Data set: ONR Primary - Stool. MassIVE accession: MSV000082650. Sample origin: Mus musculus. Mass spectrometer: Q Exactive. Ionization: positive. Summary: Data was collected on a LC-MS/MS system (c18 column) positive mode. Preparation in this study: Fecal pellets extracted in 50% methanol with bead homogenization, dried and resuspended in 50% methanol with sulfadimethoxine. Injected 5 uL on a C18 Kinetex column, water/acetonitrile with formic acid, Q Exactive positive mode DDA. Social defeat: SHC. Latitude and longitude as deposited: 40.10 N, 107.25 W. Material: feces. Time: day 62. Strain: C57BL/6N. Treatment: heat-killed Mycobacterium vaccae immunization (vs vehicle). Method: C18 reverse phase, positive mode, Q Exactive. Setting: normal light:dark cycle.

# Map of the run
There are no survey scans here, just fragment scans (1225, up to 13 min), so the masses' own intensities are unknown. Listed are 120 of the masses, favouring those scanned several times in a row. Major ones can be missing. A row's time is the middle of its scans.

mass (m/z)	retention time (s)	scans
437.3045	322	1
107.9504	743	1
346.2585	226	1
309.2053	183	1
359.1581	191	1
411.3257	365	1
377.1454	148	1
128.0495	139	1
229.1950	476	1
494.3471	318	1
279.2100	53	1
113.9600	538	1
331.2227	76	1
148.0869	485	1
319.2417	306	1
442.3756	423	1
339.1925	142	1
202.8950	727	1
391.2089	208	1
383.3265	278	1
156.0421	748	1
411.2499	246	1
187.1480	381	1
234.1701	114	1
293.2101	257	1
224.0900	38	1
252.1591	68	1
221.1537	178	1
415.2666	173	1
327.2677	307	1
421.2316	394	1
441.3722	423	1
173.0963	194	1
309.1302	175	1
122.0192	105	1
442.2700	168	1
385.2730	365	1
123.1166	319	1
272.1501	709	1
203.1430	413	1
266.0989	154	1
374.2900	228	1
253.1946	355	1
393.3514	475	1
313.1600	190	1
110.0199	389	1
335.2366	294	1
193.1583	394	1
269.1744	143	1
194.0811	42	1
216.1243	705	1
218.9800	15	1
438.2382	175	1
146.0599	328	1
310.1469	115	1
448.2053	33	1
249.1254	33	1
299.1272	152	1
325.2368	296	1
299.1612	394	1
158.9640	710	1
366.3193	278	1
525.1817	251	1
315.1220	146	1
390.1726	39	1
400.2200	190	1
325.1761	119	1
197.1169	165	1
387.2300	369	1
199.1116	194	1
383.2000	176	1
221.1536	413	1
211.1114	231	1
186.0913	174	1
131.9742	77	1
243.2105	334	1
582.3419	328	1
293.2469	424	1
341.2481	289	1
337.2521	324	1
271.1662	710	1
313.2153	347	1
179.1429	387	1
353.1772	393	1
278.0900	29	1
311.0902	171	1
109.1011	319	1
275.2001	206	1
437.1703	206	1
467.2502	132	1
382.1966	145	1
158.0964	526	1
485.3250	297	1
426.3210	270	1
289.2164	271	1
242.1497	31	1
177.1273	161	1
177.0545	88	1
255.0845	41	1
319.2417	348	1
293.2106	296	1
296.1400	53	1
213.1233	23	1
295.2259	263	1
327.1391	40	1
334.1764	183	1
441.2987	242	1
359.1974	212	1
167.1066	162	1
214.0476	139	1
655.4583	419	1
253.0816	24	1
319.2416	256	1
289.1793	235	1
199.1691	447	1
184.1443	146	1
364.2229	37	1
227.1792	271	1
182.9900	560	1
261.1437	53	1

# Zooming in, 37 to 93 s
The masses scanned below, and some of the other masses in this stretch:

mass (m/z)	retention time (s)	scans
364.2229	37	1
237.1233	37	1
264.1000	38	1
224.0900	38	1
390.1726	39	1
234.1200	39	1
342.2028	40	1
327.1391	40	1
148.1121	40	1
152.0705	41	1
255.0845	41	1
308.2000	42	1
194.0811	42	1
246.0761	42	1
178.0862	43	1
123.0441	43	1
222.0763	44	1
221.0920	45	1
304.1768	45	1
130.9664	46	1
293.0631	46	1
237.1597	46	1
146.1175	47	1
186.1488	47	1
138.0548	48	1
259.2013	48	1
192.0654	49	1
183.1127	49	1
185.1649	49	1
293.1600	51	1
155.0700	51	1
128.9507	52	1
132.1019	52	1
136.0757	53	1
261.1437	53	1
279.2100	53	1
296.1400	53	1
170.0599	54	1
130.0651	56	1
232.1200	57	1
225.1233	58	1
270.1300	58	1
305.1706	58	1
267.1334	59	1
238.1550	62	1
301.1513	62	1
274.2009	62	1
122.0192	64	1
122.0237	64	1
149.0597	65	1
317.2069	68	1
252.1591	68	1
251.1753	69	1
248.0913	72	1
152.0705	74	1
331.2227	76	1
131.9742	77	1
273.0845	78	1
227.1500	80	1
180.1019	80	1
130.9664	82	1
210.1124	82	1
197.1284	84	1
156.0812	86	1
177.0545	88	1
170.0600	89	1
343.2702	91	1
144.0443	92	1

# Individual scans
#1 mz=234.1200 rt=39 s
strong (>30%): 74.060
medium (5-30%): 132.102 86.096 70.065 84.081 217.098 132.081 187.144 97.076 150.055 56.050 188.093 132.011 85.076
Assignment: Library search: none. No confident formula. Low-mass fragments fit 132.102 C6H14NO2+, 97.076 C5H9N2+, 86.096 C5H12N+, 85.076 C4H9N2+, 84.081 C5H10N+, 74.060 C3H8NO+, 70.065 C4H8N+, 56.050 C3H6N+. Often a marker: 86.096 (leucine or isoleucine immonium), 84.081 (lysine or pipecolate immonium), 70.065 (proline immonium); isomers are possible.

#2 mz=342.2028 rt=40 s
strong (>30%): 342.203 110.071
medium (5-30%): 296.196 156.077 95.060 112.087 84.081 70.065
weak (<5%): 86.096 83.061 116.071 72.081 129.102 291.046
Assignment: Likely formula C16H27N3O5 ([M+H]+, ion C16H28N3O5+).
Fragment ions:
- 342.203 C16H28N3O5+ precursor
- 296.196 C15H26N3O3+ (loss of CH2O2)
- 156.077 C6H10N3O2+
- 112.087 C5H10N3+
- 110.071 C5H8N3+
- 95.060 C5H7N2+
- 86.096 C5H12N+
- 84.081 C5H10N+
- 70.065 C4H8N+
Ranked candidates for C16H27N3O5 [M+H]+:
- O=C(CC(O)CCCCCCCO)NC(Cc1cnc[nH]1)C(=O)O (in silico) (0.16)
- none of these (0.84)

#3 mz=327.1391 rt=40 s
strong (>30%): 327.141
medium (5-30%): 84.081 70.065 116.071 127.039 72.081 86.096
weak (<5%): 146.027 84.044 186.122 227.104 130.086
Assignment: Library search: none. Candidate ion formulas, none certain: C11H23N2O9+ 0.54. If C11H23N2O9+: assigned product ions: 130.086 C6H12NO2+, 127.039 C6H7O3+, 116.071 C5H10NO2+, 86.096 C5H12N+, 84.081 C5H10N+, 84.044 C4H6NO+, 72.081 C4H10N+, 70.065 C4H8N+.

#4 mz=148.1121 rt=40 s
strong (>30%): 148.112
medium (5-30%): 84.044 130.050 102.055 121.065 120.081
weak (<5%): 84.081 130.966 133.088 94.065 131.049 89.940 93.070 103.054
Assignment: Best ion formula, uncertain: C10H14N+.

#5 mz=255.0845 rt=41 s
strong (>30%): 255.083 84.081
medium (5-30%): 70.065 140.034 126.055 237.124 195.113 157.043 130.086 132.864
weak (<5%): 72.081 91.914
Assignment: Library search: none. Candidate ion formulas, none certain: C6H16N4O5P+ 0.13. Low-mass fragments fit 84.081 C5H10N+, 72.081 C4H10N+, 70.065 C4H8N+. Often a marker: 84.081 (lysine or pipecolate immonium), 70.065 (proline immonium); isomers are possible.

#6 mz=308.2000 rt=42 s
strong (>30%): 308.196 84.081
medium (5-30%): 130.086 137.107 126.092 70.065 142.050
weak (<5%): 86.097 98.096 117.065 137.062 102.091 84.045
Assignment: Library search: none. No confident formula. Low-mass fragments fit 130.086 C6H12NO2+, 126.092 C7H12NO+, 102.091 C5H12NO+, 98.096 C6H12N+, 86.097 C5H12N+, 84.081 C5H10N+, 84.045 C4H6NO+, 70.065 C4H8N+. Often a marker: 84.081 (lysine or pipecolate immonium); isomers are possible.

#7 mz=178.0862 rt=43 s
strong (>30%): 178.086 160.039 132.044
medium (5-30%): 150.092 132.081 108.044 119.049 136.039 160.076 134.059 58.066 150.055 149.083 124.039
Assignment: Ion formula C10H12NO2+; adduct and structure open.
Fragment ions:
- 178.086 C10H12NO2+ precursor
- 160.076 C10H10NO+ (loss of H2O)
- 150.092 C9H12NO+ (loss of CO)
- 150.055 C8H8NO2+ (loss of C2H4)
- 136.039 C7H6NO2+ (loss of C3H6)
- 134.059 C8H8NO+ (loss of C2H4O)
- 132.081 C9H10N+ (loss of CH2O2)
- 132.044 C8H6NO+ (loss of C2H6O)
- 124.039 C6H6NO2+ (loss of C4H6)
- 119.049 C8H7O+ (loss of C2H5NO)
- 108.044 C6H6NO+ (loss of C4H6O)
- 58.066 C3H8N+

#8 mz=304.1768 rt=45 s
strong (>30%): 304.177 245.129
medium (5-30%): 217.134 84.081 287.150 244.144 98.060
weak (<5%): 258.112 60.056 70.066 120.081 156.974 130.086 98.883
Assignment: [M+H]+ of C15H21N5O2; probably N=C(N)NCCCC1NC(=O)C(Cc2ccccc2)NC1=O or a near isomer.
Fragment ions:
- 304.177 C15H22N5O2+ precursor
- 287.150 C15H19N4O2+ (loss of NH3)
- 245.129 C14H17N2O2+ (loss of CH5N3)
- 244.144 C14H18N3O+ (loss of CH4N2O)
- 217.134 C13H17N2O+ (loss of C2H5N3O)
- 120.081 C8H10N+
- 98.060 C5H8NO+
- 84.081 C5H10N+
- 70.066 C4H8N+

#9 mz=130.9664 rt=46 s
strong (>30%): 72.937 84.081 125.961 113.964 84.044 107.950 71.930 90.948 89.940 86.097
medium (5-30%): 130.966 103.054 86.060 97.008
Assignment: Reads as inorganic or metal-containing ion.

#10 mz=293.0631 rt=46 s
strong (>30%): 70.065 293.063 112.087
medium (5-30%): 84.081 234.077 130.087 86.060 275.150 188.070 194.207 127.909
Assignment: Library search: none. No confident formula. Low-mass fragments fit 130.087 C6H12NO2+, 112.087 C5H10N3+, 86.060 C4H8NO+, 84.081 C5H10N+, 70.065 C4H8N+. Often a marker: 84.081 (lysine or pipecolate immonium), 70.065 (proline immonium); isomers are possible.

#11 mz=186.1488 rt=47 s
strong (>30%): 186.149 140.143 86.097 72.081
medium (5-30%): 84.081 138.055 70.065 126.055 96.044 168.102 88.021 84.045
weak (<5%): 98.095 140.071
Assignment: Likely formula C10H19NO2 ([M+H]+, ion C10H20NO2+). Likely class: Carboxylic acids and derivatives.
Fragment ions:
- 186.149 C10H20NO2+ precursor
- 140.143 C9H18N+ (loss of CH2O2)
- 98.095 C6H12N+ (loss of C4H8O2)
- 96.044 C5H6NO+
- 86.097 C5H12N+
- 84.081 C5H10N+
- 84.045 C4H6NO+
- 72.081 C4H10N+
- 70.065 C4H8N+

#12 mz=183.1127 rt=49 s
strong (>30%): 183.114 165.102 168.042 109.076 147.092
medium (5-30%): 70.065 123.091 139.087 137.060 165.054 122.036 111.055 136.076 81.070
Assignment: Ion formula C9H15N2O2+; adduct and structure open.
Fragment ions:
- 183.114 C9H15N2O2+ precursor
- 165.102 C9H13N2O+ (loss of H2O)
- 147.092 C9H11N2+ (loss of 2 H2O)
- 139.087 C7H11N2O+ (loss of C2H4O)
- 137.060 C8H9O2+ (loss of CH6N2)
- 136.076 C8H10NO+ (loss of CH5NO)
- 123.091 C7H11N2+ (loss of C2H4O2)
- 122.036 C7H6O2+•
- 111.055 C5H7N2O+ (loss of C4H8O)
- 109.076 C6H9N2+ (loss of C3H6O2)
- 81.070 C6H9+
- 70.065 C4H8N+

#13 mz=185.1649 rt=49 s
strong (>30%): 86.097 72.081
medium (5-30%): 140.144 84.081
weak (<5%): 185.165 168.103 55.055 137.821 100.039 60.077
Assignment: Ion formula C10H21N2O+; adduct and structure open.
Fragment ions:
- 185.165 C10H21N2O+ precursor
- 140.144 C9H18N+ (loss of CH3NO)
- 86.097 C5H12N+ (loss of C5H9NO)
- 84.081 C5H10N+
- 72.081 C4H10N+

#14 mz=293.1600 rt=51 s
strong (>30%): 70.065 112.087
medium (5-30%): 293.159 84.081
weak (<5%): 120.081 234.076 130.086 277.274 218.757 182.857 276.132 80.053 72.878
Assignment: Best ion formula, uncertain: C14H21N4O3+.
Fragment ions:
- 293.159 C14H21N4O3+ precursor
- 112.087 C5H10N3+
- 84.081 C5H10N+
- 70.065 C4H8N+

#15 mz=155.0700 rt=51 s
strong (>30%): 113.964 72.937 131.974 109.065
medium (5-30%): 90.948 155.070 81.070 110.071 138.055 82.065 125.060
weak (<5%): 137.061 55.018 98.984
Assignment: Ion formula C8H11O3+; adduct and structure open. Some main peaks are unassigned, so the spectrum may be mixed.

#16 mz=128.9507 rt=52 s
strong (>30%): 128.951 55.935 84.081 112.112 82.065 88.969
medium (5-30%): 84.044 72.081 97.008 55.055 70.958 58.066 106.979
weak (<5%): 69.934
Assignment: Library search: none. No confident formula.

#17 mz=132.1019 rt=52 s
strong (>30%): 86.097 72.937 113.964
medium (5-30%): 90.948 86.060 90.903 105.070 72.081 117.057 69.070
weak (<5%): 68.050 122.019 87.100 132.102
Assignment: Ion formula C6H14NO2+; adduct and structure open. This scan alone may not settle the call.

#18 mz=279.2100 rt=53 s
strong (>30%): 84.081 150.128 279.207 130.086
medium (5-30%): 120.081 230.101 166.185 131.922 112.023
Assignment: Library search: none. No confident formula.

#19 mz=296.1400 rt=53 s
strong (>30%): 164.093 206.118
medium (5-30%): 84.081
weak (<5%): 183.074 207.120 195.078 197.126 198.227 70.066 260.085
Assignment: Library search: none. No confident formula. Low-mass fragments fit 164.093 C7H10N5+, 84.081 C5H10N+.

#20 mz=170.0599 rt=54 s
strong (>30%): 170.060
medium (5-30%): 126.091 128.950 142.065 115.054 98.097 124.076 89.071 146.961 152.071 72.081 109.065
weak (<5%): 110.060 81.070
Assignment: Ion formula C11H8NO+; adduct and structure open. Possibly formed in the source.

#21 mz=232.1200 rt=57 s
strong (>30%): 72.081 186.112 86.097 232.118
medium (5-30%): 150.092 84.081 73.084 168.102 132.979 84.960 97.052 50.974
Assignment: Likely formula C10H17NO5 ([M+H]+, ion C10H18NO5+). Likely class: Carboxylic acids and derivatives.
Fragment ions:
- 232.118 C10H18NO5+ precursor
- 186.112 C9H16NO3+ (loss of CH2O2)
- 168.102 C9H14NO2+ (loss of CH2O2 + H2O)
- 150.092 C9H12NO+
- 86.097 C5H12N+
- 84.081 C5H10N+
- 72.081 C4H10N+

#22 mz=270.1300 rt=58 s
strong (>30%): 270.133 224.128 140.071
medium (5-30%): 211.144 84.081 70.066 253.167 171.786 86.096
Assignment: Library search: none. No confident formula. Low-mass fragments fit 86.096 C5H12N+, 84.081 C5H10N+, 70.066 C4H8N+. Often a marker: 86.096 (leucine or isoleucine immonium), 84.081 (lysine or pipecolate immonium), 70.066 (proline immonium); isomers are possible.

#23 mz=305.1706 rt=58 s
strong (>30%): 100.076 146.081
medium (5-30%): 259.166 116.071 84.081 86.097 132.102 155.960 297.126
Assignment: Likely formula C13H24N2O6 ([M+H]+, ion C13H25N2O6+).
Fragment ions:
- 259.166 C12H23N2O4+ (loss of CH2O2)
- 146.081 C6H12NO3+
- 132.102 C6H14NO2+
- 116.071 C5H10NO2+
- 100.076 C5H10NO+
- 86.097 C5H12N+
- 84.081 C5H10N+
Ranked candidates for C13H24N2O6 [M+H]+:
- CCC(C)C(NC(=O)C(NC(C)C(=O)O)C(C)O)C(=O)O (in silico) (0.05)
- CCC(C)C(NC(=O)C(C)NC(C(=O)O)C(C)O)C(=O)O (in silico) (0.05)
- none of these (0.90)

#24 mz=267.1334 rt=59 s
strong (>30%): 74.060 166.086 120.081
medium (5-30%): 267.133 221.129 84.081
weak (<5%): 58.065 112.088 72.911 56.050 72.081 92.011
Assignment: Putatively H-Thr-Phe-OH (C13H18N2O4, [M+H]+): C(N)(C(=O)NC(Cc1ccccc1)C(=O)O)C(C)O.
Fragment ions:
- 267.133 C13H19N2O4+ precursor
- 221.129 C12H17N2O2+ (loss of CH2O2)
- 166.086 C9H12NO2+ from *NC(Cc1ccccc1)C(=O)O
- 120.081 C8H10N+ phenylalanine immonium
- 84.081 C5H10N+
- 74.060 C3H8NO+
- 72.081 C4H10N+
- 58.065 C3H8N+
- 56.050 C3H6N+

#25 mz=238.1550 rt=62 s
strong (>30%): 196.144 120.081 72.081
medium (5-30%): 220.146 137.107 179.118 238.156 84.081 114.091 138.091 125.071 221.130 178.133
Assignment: Likely formula C12H19N3O2 ([M+H]+, ion C12H20N3O2+).
Fragment ions:
- 238.156 C12H20N3O2+ precursor
- 196.144 C10H18N3O+ (loss of C2H2O)
- 179.118 C10H15N2O+ (loss of C2H5NO)
- 178.133 C10H16N3+ (loss of C2H4O2)
- 138.091 C8H12NO+
- 137.107 C8H13N2+
- 125.071 C6H9N2O+
- 120.081 C8H10N+
- 114.091 C6H12NO+
- 84.081 C5H10N+
- 72.081 C4H10N+

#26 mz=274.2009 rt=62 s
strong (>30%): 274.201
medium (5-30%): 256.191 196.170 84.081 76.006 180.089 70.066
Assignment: Ion formula C14H28NO4+; adduct and structure open.
Fragment ions:
- 274.201 C14H28NO4+ precursor
- 256.191 C14H26NO3+ (loss of H2O)
- 196.170 C12H22NO+ (loss of C2H6O3)
- 84.081 C5H10N+
- 70.066 C4H8N+

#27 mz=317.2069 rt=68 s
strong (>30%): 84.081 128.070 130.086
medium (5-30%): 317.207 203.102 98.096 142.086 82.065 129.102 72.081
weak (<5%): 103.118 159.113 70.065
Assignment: Likely formula C15H28N2O5 ([M+H]+, ion C15H29N2O5+).
Fragment ions:
- 317.207 C15H29N2O5+ precursor
- 203.102 C8H15N2O4+
- 159.113 C7H15N2O2+
- 142.086 C7H12NO2+
- 130.086 C6H12NO2+
- 129.102 C6H13N2O+
- 128.070 C6H10NO2+
- 98.096 C6H12N+
- 84.081 C5H10N+
- 82.065 C5H8N+
- 72.081 C4H10N+
- 70.065 C4H8N+

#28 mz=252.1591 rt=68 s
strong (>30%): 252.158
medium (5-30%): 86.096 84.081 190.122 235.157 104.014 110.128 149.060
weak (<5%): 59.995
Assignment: Best ion formula, uncertain: C14H22NO3+.
Fragment ions:
- 252.158 C14H22NO3+ precursor
- 235.157 C14H21NO2+•
- 190.122 C12H16NO+ (loss of C2H6O2)
- 149.060 C9H9O2+
- 86.096 C5H12N+
- 84.081 C5H10N+

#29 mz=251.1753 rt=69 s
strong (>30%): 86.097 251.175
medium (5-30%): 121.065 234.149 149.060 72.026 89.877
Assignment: Likely formula C14H22N2O2 ([M+H]+, ion C14H23N2O2+).
Fragment ions:
- 251.175 C14H23N2O2+ precursor
- 234.149 C14H20NO2+ (loss of NH3)
- 149.060 C9H9O2+
- 121.065 C8H9O+
- 86.097 C5H12N+
Ranked candidates for C14H22N2O2 [M+H]+:
- NCCCCCNC(=O)CCc1ccccc1O (in silico) (0.14)
- NCCCCCNC(=O)CCc1ccc(O)cc1 (in silico) (0.07)
- none of these (0.79)

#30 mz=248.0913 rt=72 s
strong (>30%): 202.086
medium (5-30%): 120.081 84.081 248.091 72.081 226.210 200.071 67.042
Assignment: [M+H]+ of C13H13NO4; best candidate, uncertain: 2-(1,3-dioxoisoindol-2-yl)-3-methylbutanoic acid, CC(C)C(C(=O)O)N1C(=O)c2ccccc2C1=O.
Fragment ions:
- 248.091 C13H14NO4+ precursor
- 202.086 C12H12NO2+ (loss of CH2O2)
- 200.071 C12H10NO2+ (loss of CH4O2)
- 120.081 C8H10N+
- 84.081 C5H10N+
Ranked candidates for C13H13NO4 [M+H]+:
- 2-(1,3-dioxoisoindol-2-yl)-3-methylbutanoic acid, CC(C)C(C(=O)O)N1C(=O)c2ccccc2C1=O (0.54)
- 2-(2,5-dioxopyrrolidin-1-yl)-3-phenylpropanoic acid, O=C(O)C(Cc1ccccc1)N1C(=O)CCC1=O (0.09)
- none of these (0.37)

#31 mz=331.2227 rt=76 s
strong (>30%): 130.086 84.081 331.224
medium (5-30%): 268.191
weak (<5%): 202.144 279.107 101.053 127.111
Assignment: Likely formula C16H30N2O5 ([M+H]+, ion C16H31N2O5+).
Fragment ions:
- 331.224 C16H31N2O5+ precursor
- 268.191 C15H26NO3+ (loss of CH5NO2)
- 130.086 C6H12NO2+
- 84.081 C5H10N+
Ranked candidates for C16H30N2O5 [M+H]+:
- NC(CCCCNC(=O)CCCCCCCCC(=O)O)C(=O)O (in silico) (0.12)
- NCCCCC(NC(=O)CCCCCCCCC(=O)O)C(=O)O (in silico) (0.07)
- none of these (0.81)

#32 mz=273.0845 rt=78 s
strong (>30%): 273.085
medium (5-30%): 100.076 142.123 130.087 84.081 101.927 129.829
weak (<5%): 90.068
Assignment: Ion formula C12H14N2NaO4+; adduct and structure open. Another ion of the same compound would help confirm this.
Fragment ions:
- 273.085 C12H14N2NaO4+ precursor
- 130.087 C6H12NO2+
- 100.076 C5H10NO+
- 84.081 C5H10N+

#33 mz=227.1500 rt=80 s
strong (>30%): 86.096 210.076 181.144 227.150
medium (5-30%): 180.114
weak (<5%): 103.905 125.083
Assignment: Likely formula C10H18N4O2 ([M+H]+, ion C10H19N4O2+).
Fragment ions:
- 227.150 C10H19N4O2+ precursor
- 181.144 C9H17N4+ (loss of CH2O2)
- 180.114 C9H14N3O+ (loss of CH5NO)
- 86.096 C5H12N+
Ranked candidates for C10H18N4O2 [M+H]+:
- CC(C)CC(NCc1cn(C)nn1)C(=O)O (0.32)
- CC(C)CC(NCc1ncnn1C)C(=O)O (0.03)
- none of these (0.65)

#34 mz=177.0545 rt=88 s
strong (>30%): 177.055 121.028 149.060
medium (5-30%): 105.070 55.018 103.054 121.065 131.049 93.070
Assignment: Ion formula C10H9O3+; adduct and structure open.
Fragment ions:
- 177.055 C10H9O3+ precursor
- 149.060 C9H9O2+ (loss of CO)
- 131.049 C9H7O+ (loss of CH2O2)
- 121.065 C8H9O+ (loss of C2O2)
- 121.028 C7H5O2+ (loss of C3H4O)
- 105.070 C8H9+ (loss of C2O3)
- 103.054 C8H7+ (loss of C2H2O3)
- 93.070 C7H9+ (loss of C3O3)
- 55.018 C3H3O+

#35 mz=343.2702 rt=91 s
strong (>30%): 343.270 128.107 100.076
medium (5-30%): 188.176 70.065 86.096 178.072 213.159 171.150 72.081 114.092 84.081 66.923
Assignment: Likely formula C17H34N4O3 ([M+H]+, ion C17H35N4O3+).
Fragment ions:
- 343.270 C17H35N4O3+ precursor
- 213.159 C11H21N2O2+
- 188.176 C9H22N3O+
- 171.150 C9H19N2O+
- 128.107 C7H14NO+
- 114.092 C6H12NO+
- 100.076 C5H10NO+
- 86.096 C5H12N+
- 84.081 C5H10N+
- 72.081 C4H10N+
- 70.065 C4H8N+

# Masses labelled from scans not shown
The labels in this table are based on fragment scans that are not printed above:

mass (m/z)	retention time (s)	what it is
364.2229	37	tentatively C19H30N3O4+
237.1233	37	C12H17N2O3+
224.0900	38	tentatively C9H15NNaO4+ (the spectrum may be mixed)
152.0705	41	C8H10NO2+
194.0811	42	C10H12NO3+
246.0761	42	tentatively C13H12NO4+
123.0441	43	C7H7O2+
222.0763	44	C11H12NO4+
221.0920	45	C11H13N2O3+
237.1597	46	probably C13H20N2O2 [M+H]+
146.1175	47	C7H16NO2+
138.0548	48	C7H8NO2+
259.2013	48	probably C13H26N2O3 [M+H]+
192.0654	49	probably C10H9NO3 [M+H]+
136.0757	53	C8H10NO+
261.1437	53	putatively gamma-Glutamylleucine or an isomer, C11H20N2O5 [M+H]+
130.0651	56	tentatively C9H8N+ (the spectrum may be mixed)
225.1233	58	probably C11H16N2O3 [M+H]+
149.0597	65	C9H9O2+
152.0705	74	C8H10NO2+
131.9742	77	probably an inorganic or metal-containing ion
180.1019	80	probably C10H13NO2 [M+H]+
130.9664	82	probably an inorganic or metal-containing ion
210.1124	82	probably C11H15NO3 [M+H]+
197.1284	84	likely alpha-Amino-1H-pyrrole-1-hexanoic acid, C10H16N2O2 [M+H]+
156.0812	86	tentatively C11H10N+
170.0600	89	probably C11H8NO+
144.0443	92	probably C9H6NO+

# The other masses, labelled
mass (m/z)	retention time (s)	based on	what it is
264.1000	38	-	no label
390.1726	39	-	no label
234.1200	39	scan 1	no label
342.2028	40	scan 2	probably C16H27N3O5 [M+H]+
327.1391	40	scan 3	no label
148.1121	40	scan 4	tentatively C10H14N+
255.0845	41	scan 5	no label
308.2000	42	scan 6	no label
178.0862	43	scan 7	C10H12NO2+
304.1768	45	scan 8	likely N=C(N)NCCCC1NC(=O)C(Cc2ccccc2)NC1=O or an isomer, C15H21N5O2 [M+H]+
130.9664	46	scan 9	probably an inorganic or metal-containing ion
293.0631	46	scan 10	no label
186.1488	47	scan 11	probably C10H19NO2 [M+H]+
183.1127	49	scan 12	C9H15N2O2+
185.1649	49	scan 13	C10H21N2O+
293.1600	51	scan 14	tentatively C14H21N4O3+
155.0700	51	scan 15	probably C8H11O3+ (the spectrum may be mixed)
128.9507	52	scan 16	no label
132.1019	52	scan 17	probably C6H14NO2+
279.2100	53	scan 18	no label
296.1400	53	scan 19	no label
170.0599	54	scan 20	probably C11H8NO+
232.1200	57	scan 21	probably C10H17NO5 [M+H]+
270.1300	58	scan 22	no label
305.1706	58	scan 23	probably C13H24N2O6 [M+H]+
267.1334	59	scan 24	putatively H-Thr-Phe-OH, C13H18N2O4 [M+H]+
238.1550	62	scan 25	probably C12H19N3O2 [M+H]+
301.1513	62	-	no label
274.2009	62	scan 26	C14H28NO4+
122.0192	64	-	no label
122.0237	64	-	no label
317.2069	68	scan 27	probably C15H28N2O5 [M+H]+
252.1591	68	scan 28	tentatively C14H22NO3+
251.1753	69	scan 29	probably C14H22N2O2 [M+H]+
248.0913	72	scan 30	tentatively 2-(1,3-dioxoisoindol-2-yl)-3-methylbutanoic acid, C13H13NO4 [M+H]+
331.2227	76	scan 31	probably C16H30N2O5 [M+H]+
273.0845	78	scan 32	probably C12H14N2NaO4+
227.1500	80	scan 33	probably C10H18N4O2 [M+H]+
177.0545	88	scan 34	C10H9O3+
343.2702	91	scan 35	probably C17H34N4O3 [M+H]+